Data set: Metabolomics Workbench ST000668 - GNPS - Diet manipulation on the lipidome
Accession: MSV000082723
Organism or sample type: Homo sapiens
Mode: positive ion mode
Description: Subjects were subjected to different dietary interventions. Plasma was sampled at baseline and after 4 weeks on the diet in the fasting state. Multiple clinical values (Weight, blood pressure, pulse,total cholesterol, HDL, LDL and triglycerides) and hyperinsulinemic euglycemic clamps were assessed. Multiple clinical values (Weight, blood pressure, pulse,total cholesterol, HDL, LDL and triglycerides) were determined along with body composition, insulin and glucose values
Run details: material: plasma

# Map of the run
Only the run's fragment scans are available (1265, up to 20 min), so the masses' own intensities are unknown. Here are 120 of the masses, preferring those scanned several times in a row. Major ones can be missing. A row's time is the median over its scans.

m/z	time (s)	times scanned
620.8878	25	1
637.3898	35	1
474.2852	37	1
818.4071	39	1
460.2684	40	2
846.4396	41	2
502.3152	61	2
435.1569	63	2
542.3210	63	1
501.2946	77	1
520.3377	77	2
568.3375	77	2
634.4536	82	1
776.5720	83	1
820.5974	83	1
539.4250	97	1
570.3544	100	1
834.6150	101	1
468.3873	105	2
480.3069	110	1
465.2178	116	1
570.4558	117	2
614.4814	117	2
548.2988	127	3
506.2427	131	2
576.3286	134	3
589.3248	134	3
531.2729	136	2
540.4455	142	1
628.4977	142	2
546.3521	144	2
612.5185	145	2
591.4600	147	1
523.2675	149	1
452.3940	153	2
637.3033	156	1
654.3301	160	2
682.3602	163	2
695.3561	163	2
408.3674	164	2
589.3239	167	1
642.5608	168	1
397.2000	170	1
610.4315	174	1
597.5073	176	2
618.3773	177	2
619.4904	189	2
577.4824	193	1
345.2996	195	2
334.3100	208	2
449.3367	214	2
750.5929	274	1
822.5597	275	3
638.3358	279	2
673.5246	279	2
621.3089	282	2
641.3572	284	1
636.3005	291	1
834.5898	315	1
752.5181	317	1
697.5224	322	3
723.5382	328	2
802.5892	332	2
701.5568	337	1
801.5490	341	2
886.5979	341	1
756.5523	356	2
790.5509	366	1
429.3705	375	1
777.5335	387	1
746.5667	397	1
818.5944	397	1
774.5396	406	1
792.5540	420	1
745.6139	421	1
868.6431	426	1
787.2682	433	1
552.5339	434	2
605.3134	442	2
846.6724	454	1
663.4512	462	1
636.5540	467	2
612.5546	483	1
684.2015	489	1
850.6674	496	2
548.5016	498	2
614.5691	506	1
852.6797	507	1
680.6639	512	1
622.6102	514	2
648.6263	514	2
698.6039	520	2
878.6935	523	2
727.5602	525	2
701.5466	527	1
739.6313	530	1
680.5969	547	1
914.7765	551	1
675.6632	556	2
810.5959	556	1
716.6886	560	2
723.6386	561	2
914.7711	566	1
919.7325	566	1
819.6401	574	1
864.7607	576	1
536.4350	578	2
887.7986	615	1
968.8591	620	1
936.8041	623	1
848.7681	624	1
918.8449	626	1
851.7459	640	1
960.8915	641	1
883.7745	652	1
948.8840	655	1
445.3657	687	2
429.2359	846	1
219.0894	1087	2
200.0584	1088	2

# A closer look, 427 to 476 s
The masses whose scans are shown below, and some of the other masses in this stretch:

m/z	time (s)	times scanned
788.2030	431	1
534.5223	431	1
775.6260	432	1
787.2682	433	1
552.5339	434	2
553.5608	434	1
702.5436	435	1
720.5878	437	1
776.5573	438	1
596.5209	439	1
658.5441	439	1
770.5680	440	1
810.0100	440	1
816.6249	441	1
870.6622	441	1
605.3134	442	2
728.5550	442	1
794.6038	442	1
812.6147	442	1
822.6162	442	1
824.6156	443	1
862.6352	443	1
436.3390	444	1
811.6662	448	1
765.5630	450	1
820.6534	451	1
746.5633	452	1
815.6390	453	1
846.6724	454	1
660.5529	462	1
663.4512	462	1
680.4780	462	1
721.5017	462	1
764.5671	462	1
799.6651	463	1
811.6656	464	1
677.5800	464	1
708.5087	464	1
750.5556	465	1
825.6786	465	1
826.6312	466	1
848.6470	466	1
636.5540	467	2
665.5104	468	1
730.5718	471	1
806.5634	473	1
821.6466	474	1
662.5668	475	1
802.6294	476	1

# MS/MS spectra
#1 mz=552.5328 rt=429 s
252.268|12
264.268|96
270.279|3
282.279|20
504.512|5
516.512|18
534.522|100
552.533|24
Cer 18:1;O2/17:0, C35H69NO3, [M+H]+; ceramide by its class-specific fragments. Double-bond positions are not determined.
Fragment ions:
- 552.533 precursor
- 534.522 C35H68NO2+ (H2O lost)
- 516.512 C35H66NO+ (2 H2O lost)
- 504.512 C34H66NO+ (CH4O2 lost)
- 282.279 C18H36NO+
- 264.268 C18H34N+
- 252.268 C17H34N+

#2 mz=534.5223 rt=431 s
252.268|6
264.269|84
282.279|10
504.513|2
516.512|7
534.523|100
Appears at about the same time as scan 1, and together they fit one molecule, C35H69NO3, as [M+H]+ there and [M+H-H2O]+ here. The ion is then C35H68NO2+.
Fragment ions:
- 534.523 precursor
- 516.512 C35H66NO+ (H2O lost)
- 282.279 C18H36NO+
- 264.269 C18H34N+
- 252.268 C17H34N+

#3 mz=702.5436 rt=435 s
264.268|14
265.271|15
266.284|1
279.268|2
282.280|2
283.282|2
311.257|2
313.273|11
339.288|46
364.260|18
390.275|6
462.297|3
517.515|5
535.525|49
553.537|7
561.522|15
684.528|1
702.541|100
Likely formula C39H76NO7P ([M+H]+, ion C39H77NO7P+). (p = 0.94). Likely class: Glycerophospholipids.
Fragment ions:
- 702.541 precursor
- 561.522 C37H69O3+
- 462.297 C23H45NO6P+
- 390.275 C20H41NO4P+
- 364.260 C18H39NO4P+
- 339.288 C21H39O3+
- 313.273 C19H37O3+
- 282.280 C18H36NO+
- 279.268 C19H35O+
- 264.268 C18H34N+

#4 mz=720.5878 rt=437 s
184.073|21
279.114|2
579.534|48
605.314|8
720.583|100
Ranked ion formulas (unconfirmed): C40H83NO7P+ 0.69. Top candidate: [M+H]+ of C40H82NO7P. If C40H83NO7P+: fragments: 579.534 C37H71O4+, 184.073 C5H15NO4P+.

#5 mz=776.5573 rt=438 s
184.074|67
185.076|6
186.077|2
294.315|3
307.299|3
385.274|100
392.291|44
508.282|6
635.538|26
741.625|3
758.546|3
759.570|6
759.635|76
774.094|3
Ion formula C45H79NO7P+; adduct and structure open. (p = 1.00). Likely class: Glycerophospholipids.
Fragment ions:
- 635.538 C43H71O3+
- 508.282 C27H43NO6P+
- 392.291 C20H43NO4P+
- 385.274 C25H37O3+
- 184.074 C5H15NO4P+

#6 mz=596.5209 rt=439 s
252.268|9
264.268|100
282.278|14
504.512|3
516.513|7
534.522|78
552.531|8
[M+H]+ of C36H69NO5; a weak lead is CCCCCCCCCCCCCC=CC(O)C(CO)NC(=O)CCCCCCCCCCCCCCCOC(C)=O or something close to it. (p = 0.52). Likely class: Sphingolipids.
Fragment ions:
- 534.522 C35H68NO2+ (CH2O3 lost)
- 516.513 C35H66NO+ (CH4O4 lost)
- 282.278 C18H36NO+
- 264.268 C18H34N+
- 252.268 C17H34N+

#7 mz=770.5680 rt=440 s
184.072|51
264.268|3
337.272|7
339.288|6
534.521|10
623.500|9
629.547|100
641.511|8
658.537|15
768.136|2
Ion formula C43H81NO8P+; adduct and structure open. (p = 0.97). Likely class: Glycerophospholipids.
Fragment ions:
- 658.537 C41H72NO5+
- 629.547 C41H73O4+
- 534.521 C35H68NO2+
- 339.288 C21H39O3+
- 337.272 C21H37O3+
- 184.072 C5H15NO4P+

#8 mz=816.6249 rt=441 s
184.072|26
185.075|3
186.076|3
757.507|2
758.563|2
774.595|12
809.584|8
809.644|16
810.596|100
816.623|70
Best ion formula, uncertain: C47H88NNaO6P+. This ion alone may not settle the call. Much of the strong signal is not assigned to this ion.

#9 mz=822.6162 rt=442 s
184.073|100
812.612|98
A weak lead: PC O-40:6, C48H86NO7P, [M+H]+. The selected precursor is its M+2 isotope peak. (p = 0.64)

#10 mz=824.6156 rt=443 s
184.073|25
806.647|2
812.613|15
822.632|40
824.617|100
Ion formula C47H87NO8P+; adduct and structure open.

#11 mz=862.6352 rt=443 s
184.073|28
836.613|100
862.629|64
Likely formula C50H88NO8P ([M+H]+, ion C50H89NO8P+). (p = 0.72). Likely class: Glycerophospholipids.
Fragment ions:
- 862.629 precursor
- 836.613 C48H87NO8P+ (C2H2 lost)
- 184.073 C5H15NO4P+

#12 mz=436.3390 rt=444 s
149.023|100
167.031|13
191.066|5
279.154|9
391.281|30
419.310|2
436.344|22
Likely formula C26H42O4 ([M+NH4]+, ion C26H46NO4+). (p = 0.87). Likely class: Benzene and substituted derivatives. A better scan would help confirm this.
Fragment ions:
- 436.344 precursor
- 149.023 C8H5O3+

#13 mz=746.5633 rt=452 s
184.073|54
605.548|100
Best ion formula, uncertain: C41H81NO8P+. (p = 0.81).
Fragment ions:
- 605.548 C39H73O4+
- 184.073 C5H15NO4P+

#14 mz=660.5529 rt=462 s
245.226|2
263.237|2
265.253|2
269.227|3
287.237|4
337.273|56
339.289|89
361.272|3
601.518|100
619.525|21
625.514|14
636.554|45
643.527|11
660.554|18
Ion formula C41H74NO5+; adduct and structure open. (p = 1.00). Likely class: Glycerolipids.
Fragment ions:
- 660.554 precursor
- 643.527 C41H71O5+ (NH3 lost)
- 601.518 C39H69O4+ (C2H5NO lost)
- 339.289 C21H39O3+
- 337.273 C21H37O3+
- 287.237 C20H31O+

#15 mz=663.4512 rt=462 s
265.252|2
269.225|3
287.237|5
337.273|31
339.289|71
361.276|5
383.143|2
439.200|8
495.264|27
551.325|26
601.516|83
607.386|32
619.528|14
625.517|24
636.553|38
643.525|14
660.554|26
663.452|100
Likely formula C42H63O4P ([M+H]+, ion C42H64O4P+).

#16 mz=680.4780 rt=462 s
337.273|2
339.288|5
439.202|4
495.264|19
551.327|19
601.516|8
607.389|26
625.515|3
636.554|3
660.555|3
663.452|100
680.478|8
Comes out with scan 15, and together they fit one molecule, C42H63O4P, as [M+H]+ there and [M+NH4]+ here. [M+NH4]+ of C42H63O4P, probably Tris(2,4-di-tert-butylphenyl)phosphate, CC(C)(C)c1ccc(OP(=O)(Oc2ccc(C(C)(C)C)cc2C(C)(C)C)Oc2ccc(C(C)(C)C)cc2C(C)(C)C)c(C(C)(C)C)c1. (p = 0.72). Likely class: Organic phosphoric acids and derivatives.
Fragment ions:
- 680.478 precursor
- 663.452 C42H64O4P+ (NH3 lost)
- 607.389 C38H56O4P+ (C4H11N lost)
- 551.327 C34H48O4P+
- 495.264 C30H40O4P+
Candidates for C42H63O4P [M+NH4]+, with the chance of each:
- Tris(2,4-di-tert-butylphenyl)phosphate, CC(C)(C)c1ccc(OP(=O)(Oc2ccc(C(C)(C)C)cc2C(C)(C)C)Oc2ccc(C(C)(C)C)cc2C(C)(C)C)c(C(C)(C)C)c1 (0.72)
- tris(3,5-ditert-butylphenyl) phosphate, CC(C)(C)c1cc(OP(=O)(Oc2cc(C(C)(C)C)cc(C(C)(C)C)c2)Oc2cc(C(C)(C)C)cc(C(C)(C)C)c2)cc(C(C)(C)C)c1 (0.04)
- none of these (0.24)

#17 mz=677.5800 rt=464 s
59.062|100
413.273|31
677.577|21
Best ion formula, uncertain: C41H77N2O5+. This ion alone may not settle the call. Much of the strong signal is not assigned to this ion.

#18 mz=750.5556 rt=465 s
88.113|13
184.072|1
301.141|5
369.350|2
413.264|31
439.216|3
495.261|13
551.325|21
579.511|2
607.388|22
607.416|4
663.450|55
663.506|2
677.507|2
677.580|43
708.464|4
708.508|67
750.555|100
Losses from the precursor: C3H6 to 708.508. Low-mass fragments fit 88.113 C5H14N+.

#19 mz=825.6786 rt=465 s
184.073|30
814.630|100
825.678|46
Best ion formula, uncertain: C48H94N2O6P+. A better scan would help confirm this. Much of the strong signal is not assigned to this ion.

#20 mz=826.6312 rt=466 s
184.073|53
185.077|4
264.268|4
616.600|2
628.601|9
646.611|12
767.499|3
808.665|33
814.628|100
Best ion formula, uncertain: C47H89NO8P+. A better scan would help confirm this. (p = 0.74).
Fragment ions:
- 646.611 C42H80NO3+
- 628.601 C42H78NO2+
- 264.268 C18H34N+
- 184.073 C5H15NO4P+

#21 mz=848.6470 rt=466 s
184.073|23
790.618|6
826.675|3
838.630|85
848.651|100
Best ion formula, uncertain: C50H91NO7P+. A better scan would help confirm this.

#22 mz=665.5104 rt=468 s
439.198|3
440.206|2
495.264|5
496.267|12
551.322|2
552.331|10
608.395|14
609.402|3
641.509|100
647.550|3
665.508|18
Best ion formula, uncertain: C41H70NaO5+. This ion alone may not settle the call.

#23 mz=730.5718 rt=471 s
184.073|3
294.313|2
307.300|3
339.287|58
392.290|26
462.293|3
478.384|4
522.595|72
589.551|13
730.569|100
A weak lead: PE O-36:2, C41H80NO7P, [M+H]+. (p = 0.51).
Fragment ions:
- 730.569 precursor
- 589.551 C39H73O3+
- 522.595 C36H76N+
- 392.290 C20H43NO4P+
- 339.287 C21H39O3+
- 184.073 C5H15NO4P+

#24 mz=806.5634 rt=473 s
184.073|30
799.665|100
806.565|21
Best ion formula, uncertain: C44H82NNaO8P+. This ion alone may not settle the call. Much of the strong signal is not assigned to this ion.

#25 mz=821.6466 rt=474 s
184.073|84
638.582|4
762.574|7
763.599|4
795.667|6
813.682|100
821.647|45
Best ion formula, uncertain: C46H91N2NaO6P+.

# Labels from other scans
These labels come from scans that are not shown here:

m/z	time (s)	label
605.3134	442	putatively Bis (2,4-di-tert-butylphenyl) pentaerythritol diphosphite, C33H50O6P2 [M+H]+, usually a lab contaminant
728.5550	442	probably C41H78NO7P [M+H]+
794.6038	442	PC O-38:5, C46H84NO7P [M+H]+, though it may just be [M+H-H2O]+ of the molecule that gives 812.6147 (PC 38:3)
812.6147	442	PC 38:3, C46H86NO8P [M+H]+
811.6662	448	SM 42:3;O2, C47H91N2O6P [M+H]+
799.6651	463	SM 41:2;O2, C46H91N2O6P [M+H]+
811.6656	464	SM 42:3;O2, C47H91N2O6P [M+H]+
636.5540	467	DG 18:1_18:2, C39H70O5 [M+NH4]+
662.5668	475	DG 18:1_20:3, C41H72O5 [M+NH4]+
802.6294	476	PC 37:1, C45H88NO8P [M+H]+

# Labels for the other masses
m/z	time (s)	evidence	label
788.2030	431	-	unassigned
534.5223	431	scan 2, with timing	probably [M+H-H2O]+ of the molecule that gives 552.5339 (Cer 18:1;O2/17:0)
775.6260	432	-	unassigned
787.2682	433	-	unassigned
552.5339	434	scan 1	Cer 18:1;O2/17:0, C35H69NO3 [M+H]+
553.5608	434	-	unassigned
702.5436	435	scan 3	probably C39H76NO7P [M+H]+
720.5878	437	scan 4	unassigned
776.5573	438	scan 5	C45H79NO7P+
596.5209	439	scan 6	tentatively CCCCCCCCCCCCCC=CC(O)C(CO)NC(=O)CCCCCCCCCCCCCCCOC(C)=O or an isomer, C36H69NO5 [M+H]+
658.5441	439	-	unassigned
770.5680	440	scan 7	C43H81NO8P+
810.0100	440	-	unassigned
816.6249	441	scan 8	tentatively C47H88NNaO6P+ (the spectrum may be mixed)
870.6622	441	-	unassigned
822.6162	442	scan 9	perhaps an isotope peak of C48H87NO7P+
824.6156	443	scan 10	probably C47H87NO8P+
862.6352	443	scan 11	probably C50H88NO8P [M+H]+
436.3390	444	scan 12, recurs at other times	probably C26H42O4 [M+NH4]+ (perhaps background, or a peak's tail)
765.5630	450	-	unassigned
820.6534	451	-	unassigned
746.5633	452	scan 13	tentatively C41H81NO8P+
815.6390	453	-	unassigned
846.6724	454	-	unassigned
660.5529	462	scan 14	C41H74NO5+
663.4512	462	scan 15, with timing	probably [M+H]+ of the molecule that gives 680.4780 (likely Tris(2,4-di-tert-butylphenyl)phosphate), usually a lab contaminant
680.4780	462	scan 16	likely Tris(2,4-di-tert-butylphenyl)phosphate, C42H63O4P [M+NH4]+, usually a lab contaminant
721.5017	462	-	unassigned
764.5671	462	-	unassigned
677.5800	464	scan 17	tentatively C41H77N2O5+ (the spectrum may be mixed)
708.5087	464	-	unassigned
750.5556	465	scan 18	unassigned
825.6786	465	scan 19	tentatively C48H94N2O6P+ (the spectrum may be mixed)
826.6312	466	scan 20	tentatively C47H89NO8P+
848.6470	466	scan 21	tentatively C50H91NO7P+
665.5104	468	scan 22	tentatively C41H70NaO5+
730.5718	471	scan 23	tentatively PE O-36:2, C41H80NO7P [M+H]+
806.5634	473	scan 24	tentatively C44H82NNaO8P+ (the spectrum may be mixed)
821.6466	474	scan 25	tentatively C46H91N2NaO6P+

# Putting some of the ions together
- At 434 s, 2 masses probably come from one molecule, Cer 18:1;O2/17:0 (C35H69NO3): 552.5339 [M+H]+ and 534.5223 [M+H-H2O]+.
- At 462 s, 2 masses probably come from one molecule, likely Tris(2,4-di-tert-butylphenyl)phosphate (C42H63O4P), usually a lab contaminant: 680.4780 [M+NH4]+ and 663.4512 [M+H]+.